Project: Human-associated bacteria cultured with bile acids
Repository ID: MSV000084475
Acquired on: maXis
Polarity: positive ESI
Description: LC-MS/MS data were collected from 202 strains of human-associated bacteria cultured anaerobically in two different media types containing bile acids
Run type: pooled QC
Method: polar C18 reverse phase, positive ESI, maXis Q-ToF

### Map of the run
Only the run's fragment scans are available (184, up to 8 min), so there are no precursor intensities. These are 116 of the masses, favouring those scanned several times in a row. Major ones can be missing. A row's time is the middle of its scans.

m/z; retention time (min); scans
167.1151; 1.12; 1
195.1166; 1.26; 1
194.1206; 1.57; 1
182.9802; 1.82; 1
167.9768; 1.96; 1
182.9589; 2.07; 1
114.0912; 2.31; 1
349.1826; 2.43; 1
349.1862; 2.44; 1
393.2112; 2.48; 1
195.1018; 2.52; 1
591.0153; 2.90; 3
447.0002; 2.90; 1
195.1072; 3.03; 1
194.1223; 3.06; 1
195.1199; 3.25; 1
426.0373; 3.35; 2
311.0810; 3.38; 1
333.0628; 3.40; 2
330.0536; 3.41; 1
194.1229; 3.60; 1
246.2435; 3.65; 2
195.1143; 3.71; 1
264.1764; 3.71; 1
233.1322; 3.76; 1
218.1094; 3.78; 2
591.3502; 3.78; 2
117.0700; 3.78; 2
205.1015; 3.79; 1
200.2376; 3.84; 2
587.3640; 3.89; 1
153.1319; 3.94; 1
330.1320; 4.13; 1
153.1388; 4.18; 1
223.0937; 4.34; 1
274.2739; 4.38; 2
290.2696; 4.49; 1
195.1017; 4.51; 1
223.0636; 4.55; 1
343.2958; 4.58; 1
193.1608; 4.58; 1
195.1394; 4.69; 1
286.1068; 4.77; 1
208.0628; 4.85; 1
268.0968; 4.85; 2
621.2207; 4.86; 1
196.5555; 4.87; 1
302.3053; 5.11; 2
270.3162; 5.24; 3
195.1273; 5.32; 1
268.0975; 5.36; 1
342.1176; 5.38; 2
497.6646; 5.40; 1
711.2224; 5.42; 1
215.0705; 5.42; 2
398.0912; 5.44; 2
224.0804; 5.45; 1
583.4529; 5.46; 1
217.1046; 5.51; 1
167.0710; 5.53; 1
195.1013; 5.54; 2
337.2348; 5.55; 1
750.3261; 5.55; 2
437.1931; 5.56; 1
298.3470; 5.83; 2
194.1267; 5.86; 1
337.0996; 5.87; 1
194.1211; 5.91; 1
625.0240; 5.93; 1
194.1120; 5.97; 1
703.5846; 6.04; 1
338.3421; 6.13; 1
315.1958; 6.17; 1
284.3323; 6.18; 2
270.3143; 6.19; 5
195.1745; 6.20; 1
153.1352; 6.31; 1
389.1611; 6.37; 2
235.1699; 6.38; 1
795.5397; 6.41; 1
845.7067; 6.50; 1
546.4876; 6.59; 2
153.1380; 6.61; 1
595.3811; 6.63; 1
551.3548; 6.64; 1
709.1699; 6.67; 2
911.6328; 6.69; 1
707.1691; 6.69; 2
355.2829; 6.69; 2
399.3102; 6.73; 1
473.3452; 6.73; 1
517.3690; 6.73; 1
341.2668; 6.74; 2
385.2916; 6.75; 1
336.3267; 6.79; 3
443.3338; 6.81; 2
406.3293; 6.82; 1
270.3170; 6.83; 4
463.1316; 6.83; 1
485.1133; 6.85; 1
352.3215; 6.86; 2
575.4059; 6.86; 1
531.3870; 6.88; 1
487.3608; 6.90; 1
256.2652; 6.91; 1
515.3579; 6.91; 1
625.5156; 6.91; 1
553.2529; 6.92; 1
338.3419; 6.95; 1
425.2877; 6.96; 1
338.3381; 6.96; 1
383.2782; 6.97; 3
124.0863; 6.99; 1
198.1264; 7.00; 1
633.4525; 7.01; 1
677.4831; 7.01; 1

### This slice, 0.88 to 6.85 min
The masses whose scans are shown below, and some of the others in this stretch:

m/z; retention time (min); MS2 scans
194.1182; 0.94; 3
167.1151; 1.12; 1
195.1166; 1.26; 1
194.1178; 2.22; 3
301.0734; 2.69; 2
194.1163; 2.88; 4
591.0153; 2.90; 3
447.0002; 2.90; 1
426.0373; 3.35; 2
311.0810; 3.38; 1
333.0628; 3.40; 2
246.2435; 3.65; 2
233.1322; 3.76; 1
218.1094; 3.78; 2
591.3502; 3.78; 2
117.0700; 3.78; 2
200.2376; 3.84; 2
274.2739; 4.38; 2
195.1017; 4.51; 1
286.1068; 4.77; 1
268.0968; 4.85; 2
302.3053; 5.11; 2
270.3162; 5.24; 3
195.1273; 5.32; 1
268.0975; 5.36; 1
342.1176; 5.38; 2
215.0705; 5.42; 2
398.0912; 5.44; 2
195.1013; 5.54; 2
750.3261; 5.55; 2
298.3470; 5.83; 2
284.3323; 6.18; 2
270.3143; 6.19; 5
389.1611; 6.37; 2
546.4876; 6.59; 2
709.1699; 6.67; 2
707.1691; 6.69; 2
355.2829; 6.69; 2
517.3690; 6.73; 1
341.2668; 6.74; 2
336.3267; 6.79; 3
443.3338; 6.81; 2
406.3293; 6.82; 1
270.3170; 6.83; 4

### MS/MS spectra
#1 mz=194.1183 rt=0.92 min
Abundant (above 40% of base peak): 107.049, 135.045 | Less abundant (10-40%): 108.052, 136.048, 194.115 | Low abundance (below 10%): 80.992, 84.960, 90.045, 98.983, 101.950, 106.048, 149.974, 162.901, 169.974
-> Ion formula probably C11H16NO2+. A better scan would help confirm this. Estimated probability 0.90.
Peak formulas, by exact mass: 107.049 = C7H7O+ loss of C4H9NO; 135.045 = C8H7O2+ loss of C3H9N

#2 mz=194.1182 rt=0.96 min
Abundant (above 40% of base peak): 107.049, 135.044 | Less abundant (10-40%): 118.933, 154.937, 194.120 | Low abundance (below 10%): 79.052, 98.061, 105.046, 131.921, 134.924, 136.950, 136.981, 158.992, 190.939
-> Ion formula C11H16NO2+; adduct and structure open. A better scan would help confirm this. Estimated probability 0.98.
Peak formulas, by exact mass: 98.061 = C5H8NO+ loss of C6H8O; 107.049 = C7H7O+ loss of C4H9NO; 135.044 = C8H7O2+ loss of C3H9N

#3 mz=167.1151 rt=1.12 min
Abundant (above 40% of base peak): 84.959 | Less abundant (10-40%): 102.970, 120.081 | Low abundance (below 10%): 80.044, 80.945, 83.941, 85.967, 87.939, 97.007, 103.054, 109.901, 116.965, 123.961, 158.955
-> Not annotated.

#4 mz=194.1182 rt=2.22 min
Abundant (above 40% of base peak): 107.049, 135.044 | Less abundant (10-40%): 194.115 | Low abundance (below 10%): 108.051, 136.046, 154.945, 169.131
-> Ion formula C11H16NO2+; adduct and structure open. A better scan would help confirm this. Estimated probability 0.97.
Peak formulas, by exact mass: 107.049 = C7H7O+ loss of C4H9NO; 135.044 = C8H7O2+ loss of C3H9N

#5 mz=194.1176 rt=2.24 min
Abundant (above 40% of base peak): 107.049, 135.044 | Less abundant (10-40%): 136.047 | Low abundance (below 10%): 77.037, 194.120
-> Ion formula C11H16NO2+; adduct and structure open. A better scan would help confirm this. Estimated probability 0.97.
Peak formulas, by exact mass: 107.049 = C7H7O+ loss of C4H9NO; 135.044 = C8H7O2+ loss of C3H9N

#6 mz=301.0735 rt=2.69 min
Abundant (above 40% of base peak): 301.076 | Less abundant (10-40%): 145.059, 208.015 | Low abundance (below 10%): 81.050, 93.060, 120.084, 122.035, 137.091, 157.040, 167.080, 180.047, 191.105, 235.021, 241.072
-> Ion formula probably C14H13N4O2S+. A better scan would help confirm this.

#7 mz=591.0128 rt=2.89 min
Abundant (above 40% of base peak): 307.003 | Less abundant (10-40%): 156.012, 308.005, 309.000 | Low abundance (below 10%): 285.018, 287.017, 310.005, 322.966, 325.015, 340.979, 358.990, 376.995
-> Ion formula C20H18Cl2N8NaO4S2+; adduct and structure open. Estimated probability 0.97. Class: Benzene and substituted derivatives.
Peak formulas, by exact mass: 156.012 = C6H6NO2S+

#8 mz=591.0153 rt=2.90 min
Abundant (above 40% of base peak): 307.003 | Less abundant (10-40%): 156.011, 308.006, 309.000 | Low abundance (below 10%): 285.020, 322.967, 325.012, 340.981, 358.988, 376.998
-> Ion formula C20H18Cl2N8NaO4S2+; adduct and structure open. Estimated probability 0.97. Class: Benzene and substituted derivatives.

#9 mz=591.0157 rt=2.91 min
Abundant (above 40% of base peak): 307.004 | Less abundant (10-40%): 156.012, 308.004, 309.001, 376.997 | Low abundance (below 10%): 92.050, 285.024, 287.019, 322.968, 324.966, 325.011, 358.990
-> Ion formula C20H18Cl2N8NaO4S2+; adduct and structure open. Estimated probability 0.97. Class: Benzene and substituted derivatives.

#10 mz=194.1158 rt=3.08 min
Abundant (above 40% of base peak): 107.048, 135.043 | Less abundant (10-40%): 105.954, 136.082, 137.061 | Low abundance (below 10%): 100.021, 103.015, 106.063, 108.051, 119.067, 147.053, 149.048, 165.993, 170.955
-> Neutral losses: C3H9N to 135.043.

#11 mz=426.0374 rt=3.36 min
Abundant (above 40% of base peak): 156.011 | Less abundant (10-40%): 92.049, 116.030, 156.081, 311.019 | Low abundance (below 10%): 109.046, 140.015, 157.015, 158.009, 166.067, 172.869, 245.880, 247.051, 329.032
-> Likely formula C15H15N5O4S3 ([M+H]+, ion C15H16N5O4S3+). A better scan would help confirm this. Estimated probability 0.80.
Possible structures for C15H15N5O4S3 [M+H]+ (probability): Cc1nnc(NS(=O)(=O)c2ccc(NS(=O)(=O)c3ccc(N)cc3)cc2)s1 (in silico), p=0.16; something else, p=0.84
Peak formulas, by exact mass: 92.049 = C6H6N+; 156.011 = C6H6NO2S+; 156.081 = C11H10N+; 158.009 = C6H8NS2+

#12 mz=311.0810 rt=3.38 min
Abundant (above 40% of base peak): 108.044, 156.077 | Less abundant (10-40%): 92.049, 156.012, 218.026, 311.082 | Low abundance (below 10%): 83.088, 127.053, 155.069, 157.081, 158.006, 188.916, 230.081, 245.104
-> Level 2: Sulfadimethoxine | C12H14N4O4S | [M+H]+ | COc1cc(NS(=O)(=O)c2ccc(N)cc2)nc(OC)n1 The isomer Sulfadoxine (COc1ncnc(NS(=O)(=O)c2ccc(N)cc2)c1OC) fits about as well. Belongs to Benzenoids / Benzene and substituted derivatives.
Peak formulas, by exact mass: 92.049 = C6H6N+; 108.044 = C6H6NO+; 127.053 = C10H7+ loss of C2H8N4O4S; 155.069 = C8H11O3+ loss of C4H4N4OS; 156.012 = C6H6NO2S+ loss of C6H9N3O2; 156.077 = C6H10N3O2+ loss of C6H5NO2S; 218.026 = C11H8NO2S+ loss of CH7N3O2; 245.104 = C12H13N4O2+ loss of H2O2S; 311.082 = precursor

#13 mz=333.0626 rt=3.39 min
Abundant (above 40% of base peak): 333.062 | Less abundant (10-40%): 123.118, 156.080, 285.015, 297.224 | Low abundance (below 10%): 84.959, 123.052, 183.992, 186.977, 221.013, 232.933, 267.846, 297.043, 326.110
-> Elutes with scan 12, and together they fit one molecule, C12H14N4O4S, as [M+H]+ there and [M+Na]+ here. That would make the ion C12H14N4NaO4S+.

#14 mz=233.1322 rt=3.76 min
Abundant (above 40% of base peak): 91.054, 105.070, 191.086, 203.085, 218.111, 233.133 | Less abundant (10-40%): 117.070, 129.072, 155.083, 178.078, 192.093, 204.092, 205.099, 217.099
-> Ion formula C18H17+; adduct and structure open. Estimated probability 1.00.
Possible structures (probability): C=CC=C1c2ccccc2CCc2ccccc21 as [M+H]+, p=0.11; OCCC=C1c2ccccc2CCc2ccccc21 as [M+H-H2O]+, p=0.03; something else, p=0.86
Peak formulas, by exact mass: 91.054 = C7H7+ loss of C11H10; 105.070 = C8H9+ loss of C10H8; 117.070 = C9H9+ loss of C9H8; 178.078 = C14H10+•; 191.086 = C15H11+ loss of C3H6; 192.093 = C15H12+•; 203.085 = C16H11+ loss of C2H6; 233.133 = precursor

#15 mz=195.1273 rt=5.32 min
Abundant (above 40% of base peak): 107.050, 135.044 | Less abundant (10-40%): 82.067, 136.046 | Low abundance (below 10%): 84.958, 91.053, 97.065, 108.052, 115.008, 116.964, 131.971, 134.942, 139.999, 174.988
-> No annotation.

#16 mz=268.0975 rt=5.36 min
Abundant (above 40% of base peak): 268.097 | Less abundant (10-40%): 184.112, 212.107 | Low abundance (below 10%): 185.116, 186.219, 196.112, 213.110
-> Ion formula C16H14NO3+; adduct and structure open. Estimated probability 0.99.
Peak formulas, by exact mass: 184.112 = C13H14N+ loss of C3O3; 196.112 = C14H14N+ loss of C2O3; 212.107 = C14H14NO+ loss of C2O2; 268.097 = precursor

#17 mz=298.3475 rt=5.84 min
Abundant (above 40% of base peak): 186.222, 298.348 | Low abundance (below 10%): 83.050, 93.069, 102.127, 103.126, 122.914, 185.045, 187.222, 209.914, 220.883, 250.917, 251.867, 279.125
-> Ion formula C20H44N+; adduct and structure open. Estimated probability 0.98. Class: Organonitrogen compounds.
Possible structures (probability): Dymanthine, CCCCCCCCCCCCCCCCCCN(C)C as [M+H]+, p=0.07; N-octan-2-yldodecan-1-amine, CCCCCCCCCCCCNC(C)CCCCCC as [M+H]+, p=0.05; tributyl(octyl)azanium, CCCCCCCC[N+](CCCC)(CCCC)CCCC as [M]+, p=0.04; something else, p=0.84
Peak formulas, by exact mass: 102.127 = C6H16N+ loss of C14H28; 186.222 = C12H28N+ loss of C8H16; 298.348 = precursor

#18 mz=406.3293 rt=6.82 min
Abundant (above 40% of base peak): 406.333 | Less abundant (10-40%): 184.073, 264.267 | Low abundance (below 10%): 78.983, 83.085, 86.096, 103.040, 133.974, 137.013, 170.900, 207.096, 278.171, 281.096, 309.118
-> Small ions: 103.040 C4H7O3+, 86.096 C5H12N+, 83.085 C6H11+.

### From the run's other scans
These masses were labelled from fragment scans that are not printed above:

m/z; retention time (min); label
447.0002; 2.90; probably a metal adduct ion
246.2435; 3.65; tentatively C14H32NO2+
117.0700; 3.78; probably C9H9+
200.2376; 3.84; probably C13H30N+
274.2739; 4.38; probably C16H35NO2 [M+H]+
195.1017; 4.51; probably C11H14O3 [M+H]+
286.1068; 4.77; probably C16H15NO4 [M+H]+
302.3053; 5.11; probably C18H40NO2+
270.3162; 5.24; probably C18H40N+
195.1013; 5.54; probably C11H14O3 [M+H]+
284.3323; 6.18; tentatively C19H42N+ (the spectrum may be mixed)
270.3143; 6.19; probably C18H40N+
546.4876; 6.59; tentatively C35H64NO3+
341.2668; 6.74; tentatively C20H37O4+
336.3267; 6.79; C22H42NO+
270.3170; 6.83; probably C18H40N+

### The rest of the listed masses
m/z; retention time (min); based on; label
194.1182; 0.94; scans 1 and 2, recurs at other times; tentatively C11H16NO2+ (perhaps background, or a peak's tail)
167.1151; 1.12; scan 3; not assigned
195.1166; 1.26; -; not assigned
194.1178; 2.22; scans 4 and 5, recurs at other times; probably C11H16NO2+ (perhaps background, or a peak's tail)
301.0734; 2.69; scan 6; tentatively C14H13N4O2S+
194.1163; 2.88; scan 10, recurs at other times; not assigned (perhaps background, or a peak's tail)
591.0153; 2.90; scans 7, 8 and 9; C20H18Cl2N8NaO4S2+
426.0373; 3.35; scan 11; probably C15H15N5O4S3 [M+H]+
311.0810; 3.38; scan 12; putatively Sulfadimethoxine or an isomer, C12H14N4O4S [M+H]+, often an added standard
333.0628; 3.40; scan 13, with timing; probably [M+Na]+ of the molecule that gives 311.0810 (putatively Sulfadimethoxine or an isomer), often an added standard
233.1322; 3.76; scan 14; C18H17+
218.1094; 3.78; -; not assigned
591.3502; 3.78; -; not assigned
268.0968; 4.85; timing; probably [M+H-H2O]+ of the molecule that gives 286.1068 (C16H15NO4)
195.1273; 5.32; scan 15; not assigned
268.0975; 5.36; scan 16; C16H14NO3+
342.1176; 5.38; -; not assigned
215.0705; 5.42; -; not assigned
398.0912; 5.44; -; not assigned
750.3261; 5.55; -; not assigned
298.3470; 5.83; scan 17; C20H44N+
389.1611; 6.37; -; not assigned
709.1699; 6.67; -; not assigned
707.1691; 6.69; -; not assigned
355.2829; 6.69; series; likely a PEG-type polymer or detergent, one of a series with steps of C2H4O
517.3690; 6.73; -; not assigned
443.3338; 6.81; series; likely a PEG-type polymer or detergent, one of a series with steps of C2H4O
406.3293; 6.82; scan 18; not assigned

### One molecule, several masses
- At 3.38 min, 2 masses probably come from one molecule, putatively Sulfadimethoxine or an isomer (C12H14N4O4S), often an added standard: 311.0810 [M+H]+ and 333.0628 [M+Na]+.
- At 4.77 min, 2 masses probably come from one molecule, C16H15NO4: 286.1068 [M+H]+ and 268.0968 [M+H-H2O]+.